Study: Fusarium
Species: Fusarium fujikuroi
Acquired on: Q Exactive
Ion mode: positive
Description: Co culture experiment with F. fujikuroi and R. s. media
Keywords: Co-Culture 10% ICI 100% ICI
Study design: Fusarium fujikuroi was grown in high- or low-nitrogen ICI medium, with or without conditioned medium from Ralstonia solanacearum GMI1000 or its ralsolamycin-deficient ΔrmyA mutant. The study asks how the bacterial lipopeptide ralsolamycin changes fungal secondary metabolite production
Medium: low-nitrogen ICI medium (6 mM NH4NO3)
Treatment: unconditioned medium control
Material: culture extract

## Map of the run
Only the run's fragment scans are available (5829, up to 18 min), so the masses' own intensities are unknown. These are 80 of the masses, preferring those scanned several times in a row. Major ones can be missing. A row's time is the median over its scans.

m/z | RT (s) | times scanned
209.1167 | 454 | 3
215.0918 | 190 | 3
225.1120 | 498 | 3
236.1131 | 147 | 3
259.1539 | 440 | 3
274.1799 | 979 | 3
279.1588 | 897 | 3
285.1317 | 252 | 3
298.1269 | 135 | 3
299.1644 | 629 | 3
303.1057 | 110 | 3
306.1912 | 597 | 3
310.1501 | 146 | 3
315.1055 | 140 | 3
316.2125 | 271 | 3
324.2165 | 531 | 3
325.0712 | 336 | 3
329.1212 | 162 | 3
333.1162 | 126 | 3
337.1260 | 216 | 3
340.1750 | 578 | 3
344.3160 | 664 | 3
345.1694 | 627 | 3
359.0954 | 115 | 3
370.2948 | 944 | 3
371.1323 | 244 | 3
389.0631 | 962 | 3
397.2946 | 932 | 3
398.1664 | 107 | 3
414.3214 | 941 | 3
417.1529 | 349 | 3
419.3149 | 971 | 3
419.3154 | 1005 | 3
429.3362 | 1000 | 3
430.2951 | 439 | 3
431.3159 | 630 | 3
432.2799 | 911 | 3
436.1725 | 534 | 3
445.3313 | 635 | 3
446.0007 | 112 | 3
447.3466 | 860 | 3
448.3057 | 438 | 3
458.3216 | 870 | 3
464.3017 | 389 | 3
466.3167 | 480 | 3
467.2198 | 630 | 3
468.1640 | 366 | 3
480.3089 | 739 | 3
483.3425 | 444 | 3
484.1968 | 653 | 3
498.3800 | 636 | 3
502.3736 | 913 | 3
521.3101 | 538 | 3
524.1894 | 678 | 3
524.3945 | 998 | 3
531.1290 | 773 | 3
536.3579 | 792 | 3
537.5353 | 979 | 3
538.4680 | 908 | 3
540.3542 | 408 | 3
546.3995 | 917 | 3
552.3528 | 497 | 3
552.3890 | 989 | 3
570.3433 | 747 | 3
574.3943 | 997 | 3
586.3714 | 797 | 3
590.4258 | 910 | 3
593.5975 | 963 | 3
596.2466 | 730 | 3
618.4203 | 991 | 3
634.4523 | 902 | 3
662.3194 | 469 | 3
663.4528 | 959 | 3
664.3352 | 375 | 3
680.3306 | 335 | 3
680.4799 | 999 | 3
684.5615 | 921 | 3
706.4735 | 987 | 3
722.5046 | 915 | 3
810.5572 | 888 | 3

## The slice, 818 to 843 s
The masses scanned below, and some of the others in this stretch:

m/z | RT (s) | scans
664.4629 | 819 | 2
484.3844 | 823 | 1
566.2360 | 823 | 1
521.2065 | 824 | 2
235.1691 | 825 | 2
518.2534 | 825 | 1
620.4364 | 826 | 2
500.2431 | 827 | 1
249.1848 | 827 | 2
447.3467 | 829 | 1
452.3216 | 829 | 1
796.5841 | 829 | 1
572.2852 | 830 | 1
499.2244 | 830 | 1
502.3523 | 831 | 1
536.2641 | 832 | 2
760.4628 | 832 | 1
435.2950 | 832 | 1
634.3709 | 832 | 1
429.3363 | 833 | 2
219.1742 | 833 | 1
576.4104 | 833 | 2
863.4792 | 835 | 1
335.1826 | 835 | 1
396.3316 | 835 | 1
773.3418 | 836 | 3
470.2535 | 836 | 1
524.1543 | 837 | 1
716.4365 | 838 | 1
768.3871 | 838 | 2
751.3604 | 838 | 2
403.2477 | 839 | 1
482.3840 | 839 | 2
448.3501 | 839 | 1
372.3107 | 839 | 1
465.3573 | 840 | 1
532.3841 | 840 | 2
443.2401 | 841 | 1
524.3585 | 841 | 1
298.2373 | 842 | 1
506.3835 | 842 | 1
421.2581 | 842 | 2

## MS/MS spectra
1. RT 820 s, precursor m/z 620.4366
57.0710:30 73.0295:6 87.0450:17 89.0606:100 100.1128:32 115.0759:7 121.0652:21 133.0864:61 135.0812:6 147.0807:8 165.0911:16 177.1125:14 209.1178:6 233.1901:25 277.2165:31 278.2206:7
Composition C32H62NO10+; not identified further. Estimated probability 1.00.

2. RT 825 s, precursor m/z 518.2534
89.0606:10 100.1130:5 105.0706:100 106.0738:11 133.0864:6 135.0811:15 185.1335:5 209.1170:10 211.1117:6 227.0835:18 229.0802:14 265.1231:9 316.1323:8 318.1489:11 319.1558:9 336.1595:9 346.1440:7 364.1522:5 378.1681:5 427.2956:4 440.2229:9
Fragments with one fitting formula: 135.0811 C9H11O+, 133.0864 C6H13O3+, 105.0706 C8H9+, 89.0606 C4H9O2+. Ranked ion formulas (unconfirmed): C23H40N3O8S+ 0.22. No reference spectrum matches.

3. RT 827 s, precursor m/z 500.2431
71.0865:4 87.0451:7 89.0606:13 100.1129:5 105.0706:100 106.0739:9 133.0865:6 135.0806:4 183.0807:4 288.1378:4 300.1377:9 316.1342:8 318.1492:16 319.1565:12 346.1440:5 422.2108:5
Ranked ion formulas (unconfirmed): C31H34NO5+ 0.69. Under C31H34NO5+: assigned product ions: 346.1440 C22H20NO3+, 319.1565 C18H23O5+, 318.1492 C21H20NO2+, 316.1342 C21H18NO2+, 105.0706 C8H9+, 87.0451 C4H7O2+. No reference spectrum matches.

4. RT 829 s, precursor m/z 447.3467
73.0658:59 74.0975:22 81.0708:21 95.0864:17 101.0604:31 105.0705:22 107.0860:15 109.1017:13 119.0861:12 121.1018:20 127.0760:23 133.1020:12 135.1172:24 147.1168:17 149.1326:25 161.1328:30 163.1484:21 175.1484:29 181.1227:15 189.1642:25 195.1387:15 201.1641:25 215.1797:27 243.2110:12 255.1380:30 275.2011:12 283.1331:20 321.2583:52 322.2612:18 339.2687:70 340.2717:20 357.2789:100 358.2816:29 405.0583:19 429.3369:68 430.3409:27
Composition C28H47O4+; not identified further. Estimated probability 1.00. Likely class: Steroids and steroid derivatives.

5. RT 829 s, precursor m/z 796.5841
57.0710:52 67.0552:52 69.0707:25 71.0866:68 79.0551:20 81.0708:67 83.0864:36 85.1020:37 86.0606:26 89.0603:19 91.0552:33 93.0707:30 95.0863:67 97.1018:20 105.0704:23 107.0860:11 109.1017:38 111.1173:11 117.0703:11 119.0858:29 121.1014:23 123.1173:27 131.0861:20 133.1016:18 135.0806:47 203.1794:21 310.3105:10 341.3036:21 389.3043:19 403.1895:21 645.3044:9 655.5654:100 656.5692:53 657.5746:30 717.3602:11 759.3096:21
phosphatidylethanolamine; PE 40:4; C45H82NO8P; [M+H]+. Sum composition; the individual chains are not resolved.

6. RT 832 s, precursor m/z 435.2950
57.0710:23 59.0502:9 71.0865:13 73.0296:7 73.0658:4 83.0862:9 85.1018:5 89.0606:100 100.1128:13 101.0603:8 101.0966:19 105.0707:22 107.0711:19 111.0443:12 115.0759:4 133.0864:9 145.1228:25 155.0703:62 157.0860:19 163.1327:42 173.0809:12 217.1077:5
Likely Bis[2-(2-butoxyethoxy)ethyl] hexandioate, CCCCOCCOCCOC(=O)CCCCC(=O)OCCOCCOCCCC (C22H42O8, [M+H]+). Estimated probability 0.79. Likely class: Organooxygen compounds.
Candidates for C22H42O8 [M+H]+, with the chance of each:
0.79 Bis[2-(2-butoxyethoxy)ethyl] hexandioate, CCCCOCCOCCOC(=O)CCCCC(=O)OCCOCCOCCCC
0.03 bis[2-[2-(2-methylpropoxy)ethoxy]ethyl] hexanedioate, CC(C)COCCOCCOC(=O)CCCCC(=O)OCCOCCOCC(C)C
0.18 none of these

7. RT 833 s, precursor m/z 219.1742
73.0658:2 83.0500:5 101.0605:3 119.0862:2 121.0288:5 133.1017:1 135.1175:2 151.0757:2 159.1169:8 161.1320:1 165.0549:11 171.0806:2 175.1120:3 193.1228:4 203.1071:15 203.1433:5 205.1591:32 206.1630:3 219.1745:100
Composition C15H23O+; not identified further. A better scan would help confirm this. Estimated probability 0.95.
Candidates, with the chance of each:
0.17 2,6-di-tert-butyl-4-methoxyphenol, COc1cc(C(C)(C)C)c(O)c(C(C)(C)C)c1 as [M+H-H2O]+
0.08 3,5-Di-tert-butyl-4-hydroxybenzyl alcohol, CC(C)(C)c1cc(CO)cc(C(C)(C)C)c1O as [M+H-H2O]+
0.03 3,5-Di-tert-butylbenzaldehyde, CC(C)(C)c1cc(C=O)cc(C(C)(C)C)c1 as [M+H]+
0.72 none of these

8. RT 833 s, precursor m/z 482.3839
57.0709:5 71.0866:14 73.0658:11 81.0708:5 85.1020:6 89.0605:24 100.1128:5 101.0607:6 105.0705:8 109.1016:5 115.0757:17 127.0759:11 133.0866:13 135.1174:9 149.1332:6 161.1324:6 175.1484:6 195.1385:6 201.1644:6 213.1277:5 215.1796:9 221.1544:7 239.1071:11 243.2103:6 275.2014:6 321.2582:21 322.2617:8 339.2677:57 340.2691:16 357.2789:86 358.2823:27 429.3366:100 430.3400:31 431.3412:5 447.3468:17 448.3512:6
Neutral losses: H2O + NH3 to 447.3468. Fragment formulas: 447.3468 C28H47O4+, 429.3366 C28H45O3+, 115.0757 C6H11O2+, 71.0866 C5H11+. [M+NH4]+ of C28H48O5; probably CCC(O)COC(=O)CCC(C)C1CCC2C3CCC4CC(O)CCC4(C)C3CC(O)C12C or a near isomer.

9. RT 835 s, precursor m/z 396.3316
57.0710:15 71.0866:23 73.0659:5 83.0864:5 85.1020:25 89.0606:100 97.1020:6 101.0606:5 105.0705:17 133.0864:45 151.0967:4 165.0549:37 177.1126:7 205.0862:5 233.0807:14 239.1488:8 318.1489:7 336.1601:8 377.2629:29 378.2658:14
Likely formula C20H42O6 ([M+NH4]+, ion C20H46NO6+). Estimated probability 0.98. Likely class: Organooxygen compounds.
Candidates for C20H42O6 [M+NH4]+, with the chance of each:
0.28 2-[2-[2-[2-(2-decoxyethoxy)ethoxy]ethoxy]ethoxy]ethanol, CCCCCCCCCCOCCOCCOCCOCCOCCO
0.04 CCCCCCC(C)CCOCCOCCOCCOCCOCCO
0.04 CCCCCCCC(C)COCCOCCOCCOCCOCCO
0.64 none of these

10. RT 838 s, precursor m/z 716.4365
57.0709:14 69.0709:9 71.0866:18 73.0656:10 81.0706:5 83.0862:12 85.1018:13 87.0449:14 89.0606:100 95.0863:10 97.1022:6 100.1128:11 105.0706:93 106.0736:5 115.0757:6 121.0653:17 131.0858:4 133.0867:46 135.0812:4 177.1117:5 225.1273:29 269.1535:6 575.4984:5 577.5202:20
Fragments with one fitting formula: 133.0867 C6H13O3+, 121.0653 C8H9O+, 105.0706 C8H9+, 89.0606 C4H9O2+, 71.0866 C5H11+. Often a marker: 133.0867 (polyethylene glycol unit), 89.0606 (polyethylene glycol unit); isomers are possible. Ranked ion formulas (unconfirmed): C40H62NO10+ 0.45. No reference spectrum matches.

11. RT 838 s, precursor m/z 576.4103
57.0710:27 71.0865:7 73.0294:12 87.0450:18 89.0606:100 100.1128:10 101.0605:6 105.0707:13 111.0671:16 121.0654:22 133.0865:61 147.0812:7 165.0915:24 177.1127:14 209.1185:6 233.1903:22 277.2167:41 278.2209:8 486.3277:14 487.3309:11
Composition C30H58NO9+; not identified further. Estimated probability 0.99. Likely class: Phenol ethers.

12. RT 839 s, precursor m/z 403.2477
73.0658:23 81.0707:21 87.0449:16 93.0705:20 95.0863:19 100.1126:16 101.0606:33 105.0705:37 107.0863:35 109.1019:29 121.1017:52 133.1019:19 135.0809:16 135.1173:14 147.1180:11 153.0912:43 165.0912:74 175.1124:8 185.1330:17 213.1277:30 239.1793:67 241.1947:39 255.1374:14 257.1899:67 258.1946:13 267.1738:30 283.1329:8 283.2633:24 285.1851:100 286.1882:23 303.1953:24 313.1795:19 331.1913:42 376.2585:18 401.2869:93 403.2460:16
Peaks explained: 285.1851 C19H25O2+, 257.1899 C18H25O+, 239.1793 C18H23+, 165.0912 C10H13O2+. Composition C24H35O5+; not identified further. Estimated probability 0.99.

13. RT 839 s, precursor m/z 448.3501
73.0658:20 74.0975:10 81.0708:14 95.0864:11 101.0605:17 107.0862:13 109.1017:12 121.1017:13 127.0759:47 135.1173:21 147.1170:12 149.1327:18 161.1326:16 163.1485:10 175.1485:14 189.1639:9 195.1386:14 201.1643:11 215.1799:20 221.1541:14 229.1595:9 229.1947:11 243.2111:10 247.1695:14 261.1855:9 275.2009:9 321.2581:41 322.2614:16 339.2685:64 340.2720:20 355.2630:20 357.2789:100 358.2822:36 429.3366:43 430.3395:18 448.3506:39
Best ion formula, uncertain: C28H47O4+. The selected precursor is its M+1 isotope peak. Estimated probability 0.60.

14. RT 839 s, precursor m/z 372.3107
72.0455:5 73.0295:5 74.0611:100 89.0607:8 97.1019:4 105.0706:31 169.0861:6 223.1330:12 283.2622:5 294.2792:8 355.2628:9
Composition C21H42NO4+; not identified further. Estimated probability 1.00.

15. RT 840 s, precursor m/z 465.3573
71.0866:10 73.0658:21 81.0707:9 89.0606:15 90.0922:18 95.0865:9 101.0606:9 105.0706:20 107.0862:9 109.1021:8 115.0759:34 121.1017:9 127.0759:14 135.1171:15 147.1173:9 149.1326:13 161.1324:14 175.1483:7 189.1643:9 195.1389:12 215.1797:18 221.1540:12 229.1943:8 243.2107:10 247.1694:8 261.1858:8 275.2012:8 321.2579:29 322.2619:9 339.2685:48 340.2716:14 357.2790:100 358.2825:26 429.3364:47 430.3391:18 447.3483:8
Appears at about the same time as scan 8, and together they fit one molecule, C28H48O5, as [M+NH4]+ there and [M+H]+ here. That would make the ion C28H49O5+.

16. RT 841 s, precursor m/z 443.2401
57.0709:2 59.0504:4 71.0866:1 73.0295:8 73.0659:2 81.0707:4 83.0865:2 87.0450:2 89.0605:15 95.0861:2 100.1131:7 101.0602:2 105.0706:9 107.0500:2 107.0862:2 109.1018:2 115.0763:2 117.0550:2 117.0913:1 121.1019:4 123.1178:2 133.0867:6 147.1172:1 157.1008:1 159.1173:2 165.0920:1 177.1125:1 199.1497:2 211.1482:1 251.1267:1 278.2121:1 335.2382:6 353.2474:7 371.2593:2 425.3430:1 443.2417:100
Best ion formula, uncertain: C24H36NaO6+. Estimated probability 0.74.

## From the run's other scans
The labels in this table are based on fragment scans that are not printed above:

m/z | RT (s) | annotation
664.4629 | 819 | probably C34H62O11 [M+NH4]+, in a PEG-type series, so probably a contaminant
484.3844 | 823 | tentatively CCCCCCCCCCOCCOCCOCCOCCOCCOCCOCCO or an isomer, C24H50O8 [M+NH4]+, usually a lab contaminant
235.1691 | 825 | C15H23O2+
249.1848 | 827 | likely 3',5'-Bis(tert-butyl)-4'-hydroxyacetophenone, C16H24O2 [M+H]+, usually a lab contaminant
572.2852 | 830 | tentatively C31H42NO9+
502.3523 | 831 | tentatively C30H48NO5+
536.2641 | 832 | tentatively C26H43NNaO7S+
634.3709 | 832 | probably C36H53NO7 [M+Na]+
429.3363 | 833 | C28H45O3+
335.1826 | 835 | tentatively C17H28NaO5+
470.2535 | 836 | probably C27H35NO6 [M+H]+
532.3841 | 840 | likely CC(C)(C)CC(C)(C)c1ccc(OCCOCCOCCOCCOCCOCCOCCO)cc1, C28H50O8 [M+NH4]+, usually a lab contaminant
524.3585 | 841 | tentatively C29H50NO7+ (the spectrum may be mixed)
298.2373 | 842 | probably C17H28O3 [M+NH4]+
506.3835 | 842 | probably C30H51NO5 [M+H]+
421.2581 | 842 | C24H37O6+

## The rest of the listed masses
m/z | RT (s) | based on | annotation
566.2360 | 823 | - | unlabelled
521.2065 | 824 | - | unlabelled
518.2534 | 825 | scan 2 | unlabelled
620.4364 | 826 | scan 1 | C32H62NO10+, in a PEG-type series, so probably a contaminant
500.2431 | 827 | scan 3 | unlabelled
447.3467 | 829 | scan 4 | C28H47O4+
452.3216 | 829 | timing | probably [M+NH4]+ of the molecule that gives 435.2950 (likely Bis[2-(2-butoxyethoxy)ethyl] hexandioate), usually a lab contaminant
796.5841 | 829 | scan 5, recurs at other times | PE 40:4, C45H82NO8P [M+H]+ (perhaps background, or a peak's tail)
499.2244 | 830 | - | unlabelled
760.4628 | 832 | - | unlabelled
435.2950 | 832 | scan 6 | likely Bis[2-(2-butoxyethoxy)ethyl] hexandioate, C22H42O8 [M+H]+, usually a lab contaminant
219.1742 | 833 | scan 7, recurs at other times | probably C15H23O+ (perhaps background, or a peak's tail)
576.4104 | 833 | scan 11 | C30H58NO9+, in a PEG-type series, so probably a contaminant
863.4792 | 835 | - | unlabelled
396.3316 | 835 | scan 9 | probably C20H42O6 [M+NH4]+
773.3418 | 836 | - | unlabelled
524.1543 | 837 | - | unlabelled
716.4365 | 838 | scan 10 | unlabelled
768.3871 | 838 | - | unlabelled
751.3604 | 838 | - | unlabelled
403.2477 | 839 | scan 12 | C24H35O5+
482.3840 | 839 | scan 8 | likely CCC(O)COC(=O)CCC(C)C1CCC2C3CCC4CC(O)CCC4(C)C3CC(O)C12C or an isomer, C28H48O5 [M+NH4]+
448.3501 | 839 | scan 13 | perhaps an isotope peak of C28H47O4+
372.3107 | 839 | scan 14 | C21H42NO4+
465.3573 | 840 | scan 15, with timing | probably [M+H]+ of the molecule that gives 482.3840 (C28H48O5)
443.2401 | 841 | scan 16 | tentatively C24H36NaO6+

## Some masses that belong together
- At 832 s, 2 masses probably come from one molecule, likely Bis[2-(2-butoxyethoxy)ethyl] hexandioate (C22H42O8), usually a lab contaminant: 435.2950 [M+H]+ and 452.3216 [M+NH4]+.
- At 839 s, 2 masses probably come from one molecule, likely CCC(O)COC(=O)CCC(C)C1CCC2C3CCC4CC(O)CCC4(C)C3CC(O)C12C or an isomer (C28H48O5): 482.3840 [M+NH4]+ and 465.3573 [M+H]+.